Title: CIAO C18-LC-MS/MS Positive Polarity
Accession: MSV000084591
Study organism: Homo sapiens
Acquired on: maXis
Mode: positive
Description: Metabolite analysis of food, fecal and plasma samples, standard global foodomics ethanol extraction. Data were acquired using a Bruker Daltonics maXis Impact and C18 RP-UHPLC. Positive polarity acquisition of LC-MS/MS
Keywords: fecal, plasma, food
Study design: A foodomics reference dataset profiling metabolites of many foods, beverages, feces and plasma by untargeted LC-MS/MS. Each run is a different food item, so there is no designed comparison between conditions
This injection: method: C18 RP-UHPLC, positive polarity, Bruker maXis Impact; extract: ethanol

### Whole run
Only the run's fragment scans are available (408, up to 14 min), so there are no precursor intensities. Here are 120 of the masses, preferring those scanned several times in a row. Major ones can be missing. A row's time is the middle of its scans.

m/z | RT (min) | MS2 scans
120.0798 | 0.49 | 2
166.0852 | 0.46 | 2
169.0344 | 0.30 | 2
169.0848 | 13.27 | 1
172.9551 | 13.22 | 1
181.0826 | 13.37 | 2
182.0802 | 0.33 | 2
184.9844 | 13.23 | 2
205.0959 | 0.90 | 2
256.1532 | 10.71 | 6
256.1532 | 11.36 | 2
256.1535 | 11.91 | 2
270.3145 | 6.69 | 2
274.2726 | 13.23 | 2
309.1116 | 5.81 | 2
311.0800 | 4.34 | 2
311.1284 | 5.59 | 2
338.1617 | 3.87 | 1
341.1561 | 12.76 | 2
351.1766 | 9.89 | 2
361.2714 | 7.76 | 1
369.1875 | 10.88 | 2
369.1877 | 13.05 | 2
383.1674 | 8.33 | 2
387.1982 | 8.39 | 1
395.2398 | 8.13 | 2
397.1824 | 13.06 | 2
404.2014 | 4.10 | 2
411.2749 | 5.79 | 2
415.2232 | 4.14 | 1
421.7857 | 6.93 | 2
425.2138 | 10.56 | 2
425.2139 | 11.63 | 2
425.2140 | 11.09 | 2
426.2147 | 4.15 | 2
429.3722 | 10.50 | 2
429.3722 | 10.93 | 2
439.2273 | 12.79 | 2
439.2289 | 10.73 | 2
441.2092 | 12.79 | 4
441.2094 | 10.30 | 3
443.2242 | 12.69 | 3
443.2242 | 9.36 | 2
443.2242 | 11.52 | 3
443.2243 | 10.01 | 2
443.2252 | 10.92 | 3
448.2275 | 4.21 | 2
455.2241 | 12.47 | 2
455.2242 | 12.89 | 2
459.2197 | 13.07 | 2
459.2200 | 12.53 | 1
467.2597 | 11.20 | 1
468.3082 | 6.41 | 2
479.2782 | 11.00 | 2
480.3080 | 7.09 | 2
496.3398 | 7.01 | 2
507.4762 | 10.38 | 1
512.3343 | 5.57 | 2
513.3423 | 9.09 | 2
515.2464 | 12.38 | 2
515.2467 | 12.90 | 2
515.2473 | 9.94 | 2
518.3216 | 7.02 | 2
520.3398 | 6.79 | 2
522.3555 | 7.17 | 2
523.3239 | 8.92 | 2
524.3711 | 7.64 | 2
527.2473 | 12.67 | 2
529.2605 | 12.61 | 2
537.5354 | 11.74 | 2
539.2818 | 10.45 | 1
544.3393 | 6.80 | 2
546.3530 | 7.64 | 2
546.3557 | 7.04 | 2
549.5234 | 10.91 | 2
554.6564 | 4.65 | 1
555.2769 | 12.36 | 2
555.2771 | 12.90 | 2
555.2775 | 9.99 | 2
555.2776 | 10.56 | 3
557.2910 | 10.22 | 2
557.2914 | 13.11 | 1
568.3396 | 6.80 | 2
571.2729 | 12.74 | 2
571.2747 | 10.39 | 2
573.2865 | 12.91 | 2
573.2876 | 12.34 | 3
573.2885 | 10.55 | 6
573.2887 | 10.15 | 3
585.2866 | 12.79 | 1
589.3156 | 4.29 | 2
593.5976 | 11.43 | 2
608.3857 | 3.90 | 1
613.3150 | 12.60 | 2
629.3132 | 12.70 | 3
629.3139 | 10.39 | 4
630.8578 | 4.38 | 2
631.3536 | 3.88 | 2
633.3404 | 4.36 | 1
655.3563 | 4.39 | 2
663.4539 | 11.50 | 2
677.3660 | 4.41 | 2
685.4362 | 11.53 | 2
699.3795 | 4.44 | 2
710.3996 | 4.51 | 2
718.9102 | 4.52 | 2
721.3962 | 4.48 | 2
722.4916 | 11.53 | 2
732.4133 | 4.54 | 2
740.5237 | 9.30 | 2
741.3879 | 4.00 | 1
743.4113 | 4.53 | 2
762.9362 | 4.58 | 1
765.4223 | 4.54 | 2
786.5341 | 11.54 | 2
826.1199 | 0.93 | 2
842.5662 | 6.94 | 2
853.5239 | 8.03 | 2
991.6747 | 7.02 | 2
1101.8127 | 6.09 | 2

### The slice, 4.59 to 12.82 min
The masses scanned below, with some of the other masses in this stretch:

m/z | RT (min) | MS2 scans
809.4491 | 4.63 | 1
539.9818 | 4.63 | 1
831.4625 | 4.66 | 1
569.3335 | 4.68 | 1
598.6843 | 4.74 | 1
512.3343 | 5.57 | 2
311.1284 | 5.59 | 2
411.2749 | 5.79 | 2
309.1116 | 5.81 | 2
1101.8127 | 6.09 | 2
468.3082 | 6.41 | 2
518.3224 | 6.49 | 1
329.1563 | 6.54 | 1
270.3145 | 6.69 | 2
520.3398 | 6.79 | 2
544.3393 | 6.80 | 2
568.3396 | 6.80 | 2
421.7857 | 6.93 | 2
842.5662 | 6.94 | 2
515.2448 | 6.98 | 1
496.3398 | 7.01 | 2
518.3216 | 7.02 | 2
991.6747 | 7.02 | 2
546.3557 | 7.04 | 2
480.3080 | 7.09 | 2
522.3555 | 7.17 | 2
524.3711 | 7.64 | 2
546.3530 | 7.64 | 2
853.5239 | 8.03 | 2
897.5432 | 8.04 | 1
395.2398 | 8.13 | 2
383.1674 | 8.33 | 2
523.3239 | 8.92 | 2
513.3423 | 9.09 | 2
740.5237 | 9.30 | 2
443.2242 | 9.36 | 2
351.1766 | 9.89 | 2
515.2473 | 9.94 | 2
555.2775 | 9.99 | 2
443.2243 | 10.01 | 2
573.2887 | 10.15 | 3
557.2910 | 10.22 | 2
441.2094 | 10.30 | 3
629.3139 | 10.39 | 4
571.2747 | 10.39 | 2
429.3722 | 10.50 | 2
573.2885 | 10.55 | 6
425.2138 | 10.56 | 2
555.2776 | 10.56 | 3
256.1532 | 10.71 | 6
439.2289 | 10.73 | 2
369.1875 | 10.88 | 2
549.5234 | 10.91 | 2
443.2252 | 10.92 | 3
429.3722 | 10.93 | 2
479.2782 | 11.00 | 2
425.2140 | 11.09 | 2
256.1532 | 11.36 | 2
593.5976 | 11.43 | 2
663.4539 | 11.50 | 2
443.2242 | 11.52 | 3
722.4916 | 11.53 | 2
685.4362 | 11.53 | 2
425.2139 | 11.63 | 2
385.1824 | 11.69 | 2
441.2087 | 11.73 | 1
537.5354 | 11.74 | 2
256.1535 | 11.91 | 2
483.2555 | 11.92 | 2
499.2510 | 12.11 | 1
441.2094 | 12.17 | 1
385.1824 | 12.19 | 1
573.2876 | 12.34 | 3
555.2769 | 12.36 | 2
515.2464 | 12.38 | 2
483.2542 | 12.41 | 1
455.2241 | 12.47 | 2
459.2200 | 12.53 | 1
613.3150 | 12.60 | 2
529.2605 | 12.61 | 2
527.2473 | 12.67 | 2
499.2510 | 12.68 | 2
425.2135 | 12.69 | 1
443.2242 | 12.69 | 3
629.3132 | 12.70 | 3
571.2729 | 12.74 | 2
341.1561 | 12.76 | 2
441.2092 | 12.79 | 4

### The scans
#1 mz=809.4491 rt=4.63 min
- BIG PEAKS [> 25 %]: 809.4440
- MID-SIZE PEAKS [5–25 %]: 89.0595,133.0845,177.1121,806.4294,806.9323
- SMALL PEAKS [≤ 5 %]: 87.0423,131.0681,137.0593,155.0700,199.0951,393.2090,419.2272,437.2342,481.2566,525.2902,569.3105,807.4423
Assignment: Low-mass fragments fit 89.0595 C4H9O2+, 87.0423 C4H7O2+. Commonly read as 89.0595 (polyethylene glycol unit), though other structures fit. No formula scored well. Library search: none.

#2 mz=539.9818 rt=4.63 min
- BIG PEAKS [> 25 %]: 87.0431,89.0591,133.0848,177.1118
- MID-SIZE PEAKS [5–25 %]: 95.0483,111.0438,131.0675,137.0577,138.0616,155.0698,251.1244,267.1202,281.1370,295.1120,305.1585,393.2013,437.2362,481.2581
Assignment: Low-mass fragments fit 155.0698 C8H11O3+, 89.0591 C4H9O2+, 87.0431 C4H7O2+. Commonly read as 89.0591 (polyethylene glycol unit), though other structures fit. No formula scored well. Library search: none.

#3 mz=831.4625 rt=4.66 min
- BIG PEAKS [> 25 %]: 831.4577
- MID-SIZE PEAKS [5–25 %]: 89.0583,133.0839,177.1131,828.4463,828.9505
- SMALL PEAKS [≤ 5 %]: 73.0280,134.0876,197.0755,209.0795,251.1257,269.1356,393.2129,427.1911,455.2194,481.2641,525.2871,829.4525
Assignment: Low-mass fragments fit 89.0583 C4H9O2+, 73.0280 C3H5O2+. Commonly read as 89.0583 (polyethylene glycol unit), though other structures fit. No formula scored well. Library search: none.

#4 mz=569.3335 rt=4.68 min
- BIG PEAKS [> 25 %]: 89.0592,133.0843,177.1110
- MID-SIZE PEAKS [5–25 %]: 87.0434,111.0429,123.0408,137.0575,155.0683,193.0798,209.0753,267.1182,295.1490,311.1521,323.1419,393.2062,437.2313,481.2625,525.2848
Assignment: Best ion formula, uncertain: C30H49O10+. This scan alone may not settle the call. Confidence 0.77.
Peak formulas, by exact mass: 87.0434 C4H7O2+; 89.0592 C4H9O2+; 111.0429 C6H7O2+; 133.0843 C6H13O3+; 155.0683 C8H11O3+; 177.1110 C8H17O4+; 393.2062 C18H33O9+ loss of C12H16O

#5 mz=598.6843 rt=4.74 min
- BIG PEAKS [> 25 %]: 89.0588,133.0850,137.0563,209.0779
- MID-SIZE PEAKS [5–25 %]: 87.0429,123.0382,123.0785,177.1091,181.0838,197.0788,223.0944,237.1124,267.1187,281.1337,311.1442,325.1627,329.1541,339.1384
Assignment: Low-mass fragments fit 89.0588 C4H9O2+, 87.0429 C4H7O2+. Commonly read as 89.0588 (polyethylene glycol unit), though other structures fit. No formula scored well. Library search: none.

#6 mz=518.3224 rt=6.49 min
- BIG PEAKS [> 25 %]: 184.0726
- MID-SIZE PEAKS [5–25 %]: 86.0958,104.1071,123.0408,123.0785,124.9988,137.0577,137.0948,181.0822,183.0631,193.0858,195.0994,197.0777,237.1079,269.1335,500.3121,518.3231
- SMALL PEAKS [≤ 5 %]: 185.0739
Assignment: Tentatively the lipid LPC 18:3 (C26H48NO7P, [M+H]+). Confidence 0.62.
Peak formulas, by exact mass: 86.0958 C5H12N+; 104.1071 C5H14NO+; 124.9988 C2H6O4P+; 137.0948 C9H13O+; 183.0631 C9H11O4+; 184.0726 C5H15NO4P+; 500.3121 C26H47NO6P+ loss of H2O; 518.3231 C26H49NO7P+ (precursor)

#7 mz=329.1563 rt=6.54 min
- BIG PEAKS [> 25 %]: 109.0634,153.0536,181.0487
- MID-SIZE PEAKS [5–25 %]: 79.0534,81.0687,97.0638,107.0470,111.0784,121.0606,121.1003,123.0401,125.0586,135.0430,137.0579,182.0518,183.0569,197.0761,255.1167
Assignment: Low-mass fragments fit 121.1003 C9H13+, 79.0534 C6H7+. No formula scored well. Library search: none.

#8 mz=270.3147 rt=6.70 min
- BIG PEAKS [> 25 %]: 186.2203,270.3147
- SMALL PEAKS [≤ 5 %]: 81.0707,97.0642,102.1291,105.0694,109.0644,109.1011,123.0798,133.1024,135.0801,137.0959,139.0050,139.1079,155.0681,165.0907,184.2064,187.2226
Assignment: The ion is C18H40N+. This scan alone may not settle the call. Confidence 0.97.
Peak formulas, by exact mass: 186.2203 C12H28N+ loss of C6H12; 270.3147 C18H40N+ (precursor)

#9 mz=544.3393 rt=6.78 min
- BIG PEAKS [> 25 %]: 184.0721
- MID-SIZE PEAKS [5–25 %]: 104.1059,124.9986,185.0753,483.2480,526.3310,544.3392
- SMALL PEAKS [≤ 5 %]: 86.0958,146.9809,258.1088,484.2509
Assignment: Probably LPC 20:4, C28H50NO7P, as [M+H]+. Confidence 0.89.
Peak formulas, by exact mass: 86.0958 C5H12N+; 104.1059 C5H14NO+; 124.9986 C2H6O4P+; 184.0721 C5H15NO4P+; 544.3392 C28H51NO7P+ (precursor)

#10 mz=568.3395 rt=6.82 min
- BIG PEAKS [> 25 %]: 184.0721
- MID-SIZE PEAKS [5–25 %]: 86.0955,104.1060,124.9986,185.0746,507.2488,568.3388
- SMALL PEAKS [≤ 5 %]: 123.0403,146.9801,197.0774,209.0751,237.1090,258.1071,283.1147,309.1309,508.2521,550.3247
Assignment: Probably LPC 22:6, C30H50NO7P, as [M+H]+. Confidence 0.83.
Peak formulas, by exact mass: 86.0955 C5H12N+; 104.1060 C5H14NO+; 124.9986 C2H6O4P+; 184.0721 C5H15NO4P+; 568.3388 C30H51NO7P+ (precursor)

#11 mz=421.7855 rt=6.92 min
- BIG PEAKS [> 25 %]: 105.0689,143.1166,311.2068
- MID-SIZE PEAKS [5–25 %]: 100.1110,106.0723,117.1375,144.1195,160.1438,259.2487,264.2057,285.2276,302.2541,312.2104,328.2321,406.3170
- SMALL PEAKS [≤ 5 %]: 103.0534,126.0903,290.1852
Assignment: Low-mass fragments fit 160.1438 C7H18N3O+, 117.1375 C6H17N2+, 105.0689 C8H9+, 100.1110 C6H14N+. No formula scored well. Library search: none.

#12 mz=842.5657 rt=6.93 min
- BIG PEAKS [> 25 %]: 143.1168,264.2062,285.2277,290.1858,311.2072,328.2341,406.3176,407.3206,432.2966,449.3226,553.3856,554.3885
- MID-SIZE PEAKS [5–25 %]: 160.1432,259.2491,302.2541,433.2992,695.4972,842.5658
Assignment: Low-mass fragments fit 160.1432 C7H18N3O+. No formula scored well. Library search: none.

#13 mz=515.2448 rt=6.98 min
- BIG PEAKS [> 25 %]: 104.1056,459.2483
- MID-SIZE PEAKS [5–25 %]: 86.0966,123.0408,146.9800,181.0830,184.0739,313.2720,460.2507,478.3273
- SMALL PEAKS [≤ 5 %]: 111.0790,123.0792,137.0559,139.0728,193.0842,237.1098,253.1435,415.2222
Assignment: Low-mass fragments fit 104.1056 C5H14NO+, 86.0966 C5H12N+. Commonly read as 104.1056 (choline), though other structures fit. No formula scored well. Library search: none.

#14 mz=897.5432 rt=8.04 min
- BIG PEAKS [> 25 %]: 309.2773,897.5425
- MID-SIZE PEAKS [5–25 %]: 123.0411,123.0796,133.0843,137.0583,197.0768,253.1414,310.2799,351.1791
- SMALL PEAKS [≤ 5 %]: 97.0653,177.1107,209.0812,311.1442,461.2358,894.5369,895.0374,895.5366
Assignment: Low-mass fragments fit 97.0653 C6H9O+. No formula scored well. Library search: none.

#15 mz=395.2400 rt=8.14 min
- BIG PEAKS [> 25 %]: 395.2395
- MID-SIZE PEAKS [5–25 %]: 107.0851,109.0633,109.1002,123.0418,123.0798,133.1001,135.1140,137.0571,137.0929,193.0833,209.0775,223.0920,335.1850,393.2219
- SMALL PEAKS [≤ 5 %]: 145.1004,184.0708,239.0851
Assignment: Best ion formula, uncertain: C20H36NaO6+. This scan alone may not settle the call. Confidence 0.72.
Peak formulas, by exact mass: 107.0851 C8H11+; 109.0633 C7H9O+; 109.1002 C8H13+; 133.1001 C10H13+; 137.0929 C7H14NaO+; 145.1004 C11H13+; 395.2395 C20H36NaO6+ (precursor)

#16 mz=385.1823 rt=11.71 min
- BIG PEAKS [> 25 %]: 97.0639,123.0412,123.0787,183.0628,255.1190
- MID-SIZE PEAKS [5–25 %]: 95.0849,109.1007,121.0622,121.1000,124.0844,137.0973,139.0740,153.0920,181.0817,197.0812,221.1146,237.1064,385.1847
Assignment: Low-mass fragments fit 121.1000 C9H13+, 109.1007 C8H13+, 95.0849 C7H11+. No formula scored well. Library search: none.

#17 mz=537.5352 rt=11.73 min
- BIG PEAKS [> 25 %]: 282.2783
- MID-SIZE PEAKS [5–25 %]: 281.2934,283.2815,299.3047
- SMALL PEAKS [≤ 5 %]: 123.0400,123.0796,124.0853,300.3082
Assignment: Tentatively N-[2-(hexadecanoylamino)ethyl]hexadecanamide, CCCCCCCCCCCCCCCC(=O)NCCNC(=O)CCCCCCCCCCCCCCC or a related isomer (C34H68N2O2, [M+H]+). Confidence 0.67.
Peak formulas, by exact mass: 281.2934 C18H37N2+; 282.2783 C18H36NO+; 299.3047 C18H39N2O+

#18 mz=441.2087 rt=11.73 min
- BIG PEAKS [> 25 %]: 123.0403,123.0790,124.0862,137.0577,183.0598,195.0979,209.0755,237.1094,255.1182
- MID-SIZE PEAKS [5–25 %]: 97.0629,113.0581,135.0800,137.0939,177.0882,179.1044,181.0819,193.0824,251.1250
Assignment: No formula scored well. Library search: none.

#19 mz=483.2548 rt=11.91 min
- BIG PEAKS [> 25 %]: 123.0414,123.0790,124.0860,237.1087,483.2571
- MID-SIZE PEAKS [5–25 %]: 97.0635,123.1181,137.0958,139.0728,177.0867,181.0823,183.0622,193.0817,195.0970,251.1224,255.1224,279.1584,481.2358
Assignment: Low-mass fragments fit 137.0958 C9H13O+. No formula scored well. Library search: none.

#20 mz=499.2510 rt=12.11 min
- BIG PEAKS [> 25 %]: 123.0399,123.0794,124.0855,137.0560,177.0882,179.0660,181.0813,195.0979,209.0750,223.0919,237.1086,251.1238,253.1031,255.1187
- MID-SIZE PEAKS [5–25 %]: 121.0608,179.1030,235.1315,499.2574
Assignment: Best ion formula, uncertain: C23H40NaO10+. This ion alone may not settle the call. Confidence 0.55.
Peak formulas, by exact mass: 121.0608 C6H10NaO+; 177.0882 C9H14NaO2+; 179.0660 C8H12NaO3+; 179.1030 C9H16NaO2+; 235.1315 C14H19O3+; 251.1238 C12H20NaO4+

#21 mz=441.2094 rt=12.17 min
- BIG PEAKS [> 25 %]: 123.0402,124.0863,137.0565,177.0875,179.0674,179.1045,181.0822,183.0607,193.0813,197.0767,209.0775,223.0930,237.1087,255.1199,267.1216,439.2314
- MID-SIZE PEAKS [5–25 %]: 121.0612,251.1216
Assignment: Candidate ion formulas, none certain: C20H34NaO9+ 0.14. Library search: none.

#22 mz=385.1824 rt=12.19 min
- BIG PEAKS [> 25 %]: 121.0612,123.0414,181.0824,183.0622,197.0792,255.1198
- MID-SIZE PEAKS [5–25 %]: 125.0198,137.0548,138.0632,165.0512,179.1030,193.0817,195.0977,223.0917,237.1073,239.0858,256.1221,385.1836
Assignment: Best ion formula, uncertain: C17H30NaO8+. Confidence 0.60.
Peak formulas, by exact mass: 121.0612 C6H10NaO+; 125.0198 C4H6NaO3+; 165.0512 C7H10NaO3+; 179.1030 C9H16NaO2+; 183.0622 C7H12NaO4+; 239.0858 C10H16NaO5+ loss of C7H14O3; 385.1836 C17H30NaO8+ (precursor)

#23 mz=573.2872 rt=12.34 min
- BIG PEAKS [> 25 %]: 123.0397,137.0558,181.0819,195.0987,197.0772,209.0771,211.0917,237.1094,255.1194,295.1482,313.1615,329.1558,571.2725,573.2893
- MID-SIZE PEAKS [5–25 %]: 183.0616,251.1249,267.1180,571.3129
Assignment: Candidate ion formulas, none certain: C26H46NaO12+ 0.12. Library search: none.

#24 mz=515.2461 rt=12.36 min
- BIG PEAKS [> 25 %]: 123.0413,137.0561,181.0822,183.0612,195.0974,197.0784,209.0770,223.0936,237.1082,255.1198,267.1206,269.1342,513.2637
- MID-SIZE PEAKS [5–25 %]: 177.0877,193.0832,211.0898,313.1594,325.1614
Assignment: Best ion formula, uncertain: C21H35N6O9+. The call may need more than this one scan. Confidence 0.65.
Peak formulas, by exact mass: 177.0877 C7H9N6+

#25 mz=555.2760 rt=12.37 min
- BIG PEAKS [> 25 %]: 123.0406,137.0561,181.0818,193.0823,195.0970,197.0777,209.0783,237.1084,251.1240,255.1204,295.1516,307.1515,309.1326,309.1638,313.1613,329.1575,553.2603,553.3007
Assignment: Candidate ion formulas, none certain: C26H44NaO11+ 0.12. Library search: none.

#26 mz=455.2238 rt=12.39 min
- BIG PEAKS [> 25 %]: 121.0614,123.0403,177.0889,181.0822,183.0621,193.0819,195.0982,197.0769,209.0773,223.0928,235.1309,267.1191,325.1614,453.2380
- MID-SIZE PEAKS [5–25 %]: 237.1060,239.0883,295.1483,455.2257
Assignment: Ion C21H36NaO9+, likely [M+Na]+ of C21H36O9; structure open. This scan alone may not settle the call. Confidence 0.76.
Peak formulas, by exact mass: 121.0614 C6H10NaO+; 177.0889 C11H13O2+; 183.0621 C7H12NaO4+; 235.1309 C14H19O3+; 295.1483 C14H24NaO5+ loss of C7H12O4; 455.2257 C21H36NaO9+ (precursor)

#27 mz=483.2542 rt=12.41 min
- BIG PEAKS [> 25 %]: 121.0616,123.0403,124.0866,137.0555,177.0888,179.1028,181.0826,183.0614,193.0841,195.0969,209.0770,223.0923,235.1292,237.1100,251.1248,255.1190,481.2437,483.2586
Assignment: Candidate ion formulas, none certain: C23H40NaO9+ 0.09. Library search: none.

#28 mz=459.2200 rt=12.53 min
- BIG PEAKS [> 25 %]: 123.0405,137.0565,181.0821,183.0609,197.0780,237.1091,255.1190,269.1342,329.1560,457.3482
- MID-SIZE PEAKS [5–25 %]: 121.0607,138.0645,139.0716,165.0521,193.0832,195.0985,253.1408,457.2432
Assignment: Reads as magnesium adduct ion (MgC16H38N3O8Cl+). This scan alone may not settle the call. Confidence 0.80.

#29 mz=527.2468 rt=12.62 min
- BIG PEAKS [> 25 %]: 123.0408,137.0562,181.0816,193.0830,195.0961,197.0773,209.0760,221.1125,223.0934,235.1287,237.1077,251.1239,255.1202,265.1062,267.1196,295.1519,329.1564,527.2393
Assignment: Candidate ion formulas, none certain: C24H40NaO11+ 0.11. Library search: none.

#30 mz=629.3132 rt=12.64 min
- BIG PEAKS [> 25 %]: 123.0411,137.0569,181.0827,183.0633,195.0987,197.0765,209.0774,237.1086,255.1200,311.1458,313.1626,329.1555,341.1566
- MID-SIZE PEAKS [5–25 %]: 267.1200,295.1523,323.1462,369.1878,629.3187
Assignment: Candidate ion formulas, none certain: C29H50NaO13+ 0.12. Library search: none.

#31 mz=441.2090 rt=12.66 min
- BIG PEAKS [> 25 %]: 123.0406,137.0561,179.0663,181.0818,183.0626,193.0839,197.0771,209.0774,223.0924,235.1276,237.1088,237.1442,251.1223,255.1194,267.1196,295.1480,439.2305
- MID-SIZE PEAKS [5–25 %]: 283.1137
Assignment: Neutral losses: C6H10O4 to 295.1480. Candidate ion formulas, none certain: C20H34NaO9+ 0.14. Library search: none.

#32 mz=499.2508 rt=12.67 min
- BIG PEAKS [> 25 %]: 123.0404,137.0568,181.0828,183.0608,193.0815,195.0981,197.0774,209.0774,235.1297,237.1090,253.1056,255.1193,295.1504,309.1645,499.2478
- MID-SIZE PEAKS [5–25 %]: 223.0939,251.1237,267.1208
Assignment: Candidate ion formulas, none certain: C23H40NaO10+ 0.15. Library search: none.

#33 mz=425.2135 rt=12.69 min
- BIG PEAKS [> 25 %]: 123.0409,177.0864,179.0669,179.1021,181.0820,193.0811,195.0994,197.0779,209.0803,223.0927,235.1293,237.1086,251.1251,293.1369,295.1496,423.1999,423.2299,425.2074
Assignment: Ion C20H34NaO8+, likely [M+Na]+ of C20H34O8; structure open. This scan alone may not settle the call. Confidence 0.75.
Peak formulas, by exact mass: 177.0864 C9H14NaO2+; 179.0669 C8H12NaO3+; 179.1021 C9H16NaO2+

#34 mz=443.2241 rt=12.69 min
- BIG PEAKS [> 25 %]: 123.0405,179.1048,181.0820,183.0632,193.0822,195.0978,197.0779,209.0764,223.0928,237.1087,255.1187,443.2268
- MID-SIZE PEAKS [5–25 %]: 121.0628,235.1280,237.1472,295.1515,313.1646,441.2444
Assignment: Best ion formula, uncertain: C20H36NaO9+. This ion alone may not settle the call. Confidence 0.71.
Peak formulas, by exact mass: 121.0628 C8H9O+; 179.1048 C11H15O2+; 183.0632 C9H11O4+; 235.1280 C12H20NaO3+; 237.1472 C14H21O3+; 295.1515 C14H24NaO5+ loss of C6H12O4; 313.1646 C16H25O6+; 443.2268 C20H36NaO9+ (precursor)

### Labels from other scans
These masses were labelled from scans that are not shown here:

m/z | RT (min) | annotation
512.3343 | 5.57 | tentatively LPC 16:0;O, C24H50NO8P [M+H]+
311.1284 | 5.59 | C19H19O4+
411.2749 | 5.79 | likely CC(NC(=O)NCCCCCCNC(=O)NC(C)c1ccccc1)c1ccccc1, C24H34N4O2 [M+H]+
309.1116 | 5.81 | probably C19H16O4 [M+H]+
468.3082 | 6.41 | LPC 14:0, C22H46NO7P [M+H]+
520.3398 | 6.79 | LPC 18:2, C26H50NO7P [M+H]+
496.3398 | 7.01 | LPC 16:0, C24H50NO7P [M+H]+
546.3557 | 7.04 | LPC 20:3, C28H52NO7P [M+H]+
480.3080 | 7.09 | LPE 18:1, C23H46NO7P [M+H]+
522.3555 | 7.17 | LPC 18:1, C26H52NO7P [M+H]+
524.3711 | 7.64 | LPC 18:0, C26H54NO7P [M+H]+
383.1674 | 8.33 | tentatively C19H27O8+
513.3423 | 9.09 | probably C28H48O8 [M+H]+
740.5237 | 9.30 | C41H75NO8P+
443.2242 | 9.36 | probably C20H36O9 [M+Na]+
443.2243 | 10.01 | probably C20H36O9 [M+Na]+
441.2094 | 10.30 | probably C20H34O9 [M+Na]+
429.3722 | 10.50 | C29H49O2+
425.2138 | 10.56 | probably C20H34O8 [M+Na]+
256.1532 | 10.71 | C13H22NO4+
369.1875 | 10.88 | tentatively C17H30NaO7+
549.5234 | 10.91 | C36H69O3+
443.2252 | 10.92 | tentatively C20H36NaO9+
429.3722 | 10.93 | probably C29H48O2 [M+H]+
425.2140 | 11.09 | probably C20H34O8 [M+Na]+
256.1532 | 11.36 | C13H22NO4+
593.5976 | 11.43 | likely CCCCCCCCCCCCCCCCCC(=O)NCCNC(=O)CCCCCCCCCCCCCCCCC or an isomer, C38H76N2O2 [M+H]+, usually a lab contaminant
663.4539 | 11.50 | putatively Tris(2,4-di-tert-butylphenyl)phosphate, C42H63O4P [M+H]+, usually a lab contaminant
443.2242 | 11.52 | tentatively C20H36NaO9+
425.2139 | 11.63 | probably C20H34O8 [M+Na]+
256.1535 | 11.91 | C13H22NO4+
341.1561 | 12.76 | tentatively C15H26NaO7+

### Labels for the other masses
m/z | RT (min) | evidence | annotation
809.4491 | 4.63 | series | probably an ethoxylated polymer, one of a series 44.026 Da apart in neutral mass
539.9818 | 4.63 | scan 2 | unknown
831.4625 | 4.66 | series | probably an ethoxylated polymer, one of a series 44.026 Da apart in neutral mass
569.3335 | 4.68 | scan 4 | tentatively C30H49O10+
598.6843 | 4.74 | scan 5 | unknown
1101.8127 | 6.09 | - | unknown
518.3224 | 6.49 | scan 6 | tentatively LPC 18:3, C26H48NO7P [M+H]+
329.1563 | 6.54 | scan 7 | unknown
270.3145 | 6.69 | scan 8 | probably C18H40N+
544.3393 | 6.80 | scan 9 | likely LPC 20:4, C28H50NO7P [M+H]+
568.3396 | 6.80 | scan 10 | likely LPC 22:6, C30H50NO7P [M+H]+
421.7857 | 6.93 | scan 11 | unknown
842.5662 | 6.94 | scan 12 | unknown
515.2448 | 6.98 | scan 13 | unknown
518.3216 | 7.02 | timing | probably [M+Na]+ of the molecule that gives 496.3398 (LPC 16:0)
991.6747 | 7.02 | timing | probably [2M+H]+ of the molecule that gives 496.3398 (LPC 16:0)
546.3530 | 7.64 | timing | probably [M+Na]+ of the molecule that gives 524.3711 (LPC 18:0)
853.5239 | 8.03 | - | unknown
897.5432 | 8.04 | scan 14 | unknown
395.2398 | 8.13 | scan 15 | tentatively C20H36NaO6+
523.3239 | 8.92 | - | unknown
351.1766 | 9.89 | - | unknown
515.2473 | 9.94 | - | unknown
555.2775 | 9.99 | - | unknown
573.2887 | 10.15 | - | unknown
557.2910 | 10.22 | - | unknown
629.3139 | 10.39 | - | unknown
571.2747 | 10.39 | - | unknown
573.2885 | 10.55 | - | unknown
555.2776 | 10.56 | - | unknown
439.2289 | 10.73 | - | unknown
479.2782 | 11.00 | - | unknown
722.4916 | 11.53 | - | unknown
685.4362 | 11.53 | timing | probably [M+Na]+ of the molecule that gives 663.4539 (putatively Tris(2,4-di-tert-butylphenyl)phosphate), usually a lab contaminant
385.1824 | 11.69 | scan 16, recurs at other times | unknown (perhaps background, or a peak's tail)
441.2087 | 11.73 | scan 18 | unknown
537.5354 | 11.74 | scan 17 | tentatively N-[2-(hexadecanoylamino)ethyl]hexadecanamide or an isomer, C34H68N2O2 [M+H]+, usually a lab contaminant
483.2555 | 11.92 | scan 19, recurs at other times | unknown (perhaps background, or a peak's tail)
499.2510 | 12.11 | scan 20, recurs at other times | tentatively C23H40NaO10+ (perhaps background, or a peak's tail)
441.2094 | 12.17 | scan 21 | unknown
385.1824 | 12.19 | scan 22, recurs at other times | tentatively C17H30NaO8+ (perhaps background, or a peak's tail)
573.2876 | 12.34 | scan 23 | unknown
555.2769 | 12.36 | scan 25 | unknown
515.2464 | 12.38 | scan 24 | tentatively C21H35N6O9+
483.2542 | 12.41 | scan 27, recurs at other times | unknown (perhaps background, or a peak's tail)
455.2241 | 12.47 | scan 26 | probably C21H36O9 [M+Na]+
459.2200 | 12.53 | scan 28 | probably a magnesium adduct ion
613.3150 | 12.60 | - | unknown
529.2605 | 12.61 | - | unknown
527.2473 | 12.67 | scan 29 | unknown
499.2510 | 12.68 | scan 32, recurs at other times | unknown (perhaps background, or a peak's tail)
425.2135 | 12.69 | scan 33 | probably C20H34O8 [M+Na]+
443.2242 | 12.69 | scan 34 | tentatively C20H36NaO9+
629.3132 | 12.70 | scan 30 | unknown
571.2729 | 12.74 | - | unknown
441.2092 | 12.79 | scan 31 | unknown

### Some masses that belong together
- At 7.01 min, 3 masses probably come from one molecule, LPC 16:0 (C24H50NO7P): 496.3398 [M+H]+, 518.3216 [M+Na]+ and 991.6747 [2M+H]+.
- At 7.64 min, 2 masses probably come from one molecule, LPC 18:0 (C26H54NO7P): 524.3711 [M+H]+ and 546.3530 [M+Na]+.
- At 11.50 min, 2 masses probably come from one molecule, putatively Tris(2,4-di-tert-butylphenyl)phosphate (C42H63O4P), usually a lab contaminant: 663.4539 [M+H]+ and 685.4362 [M+Na]+.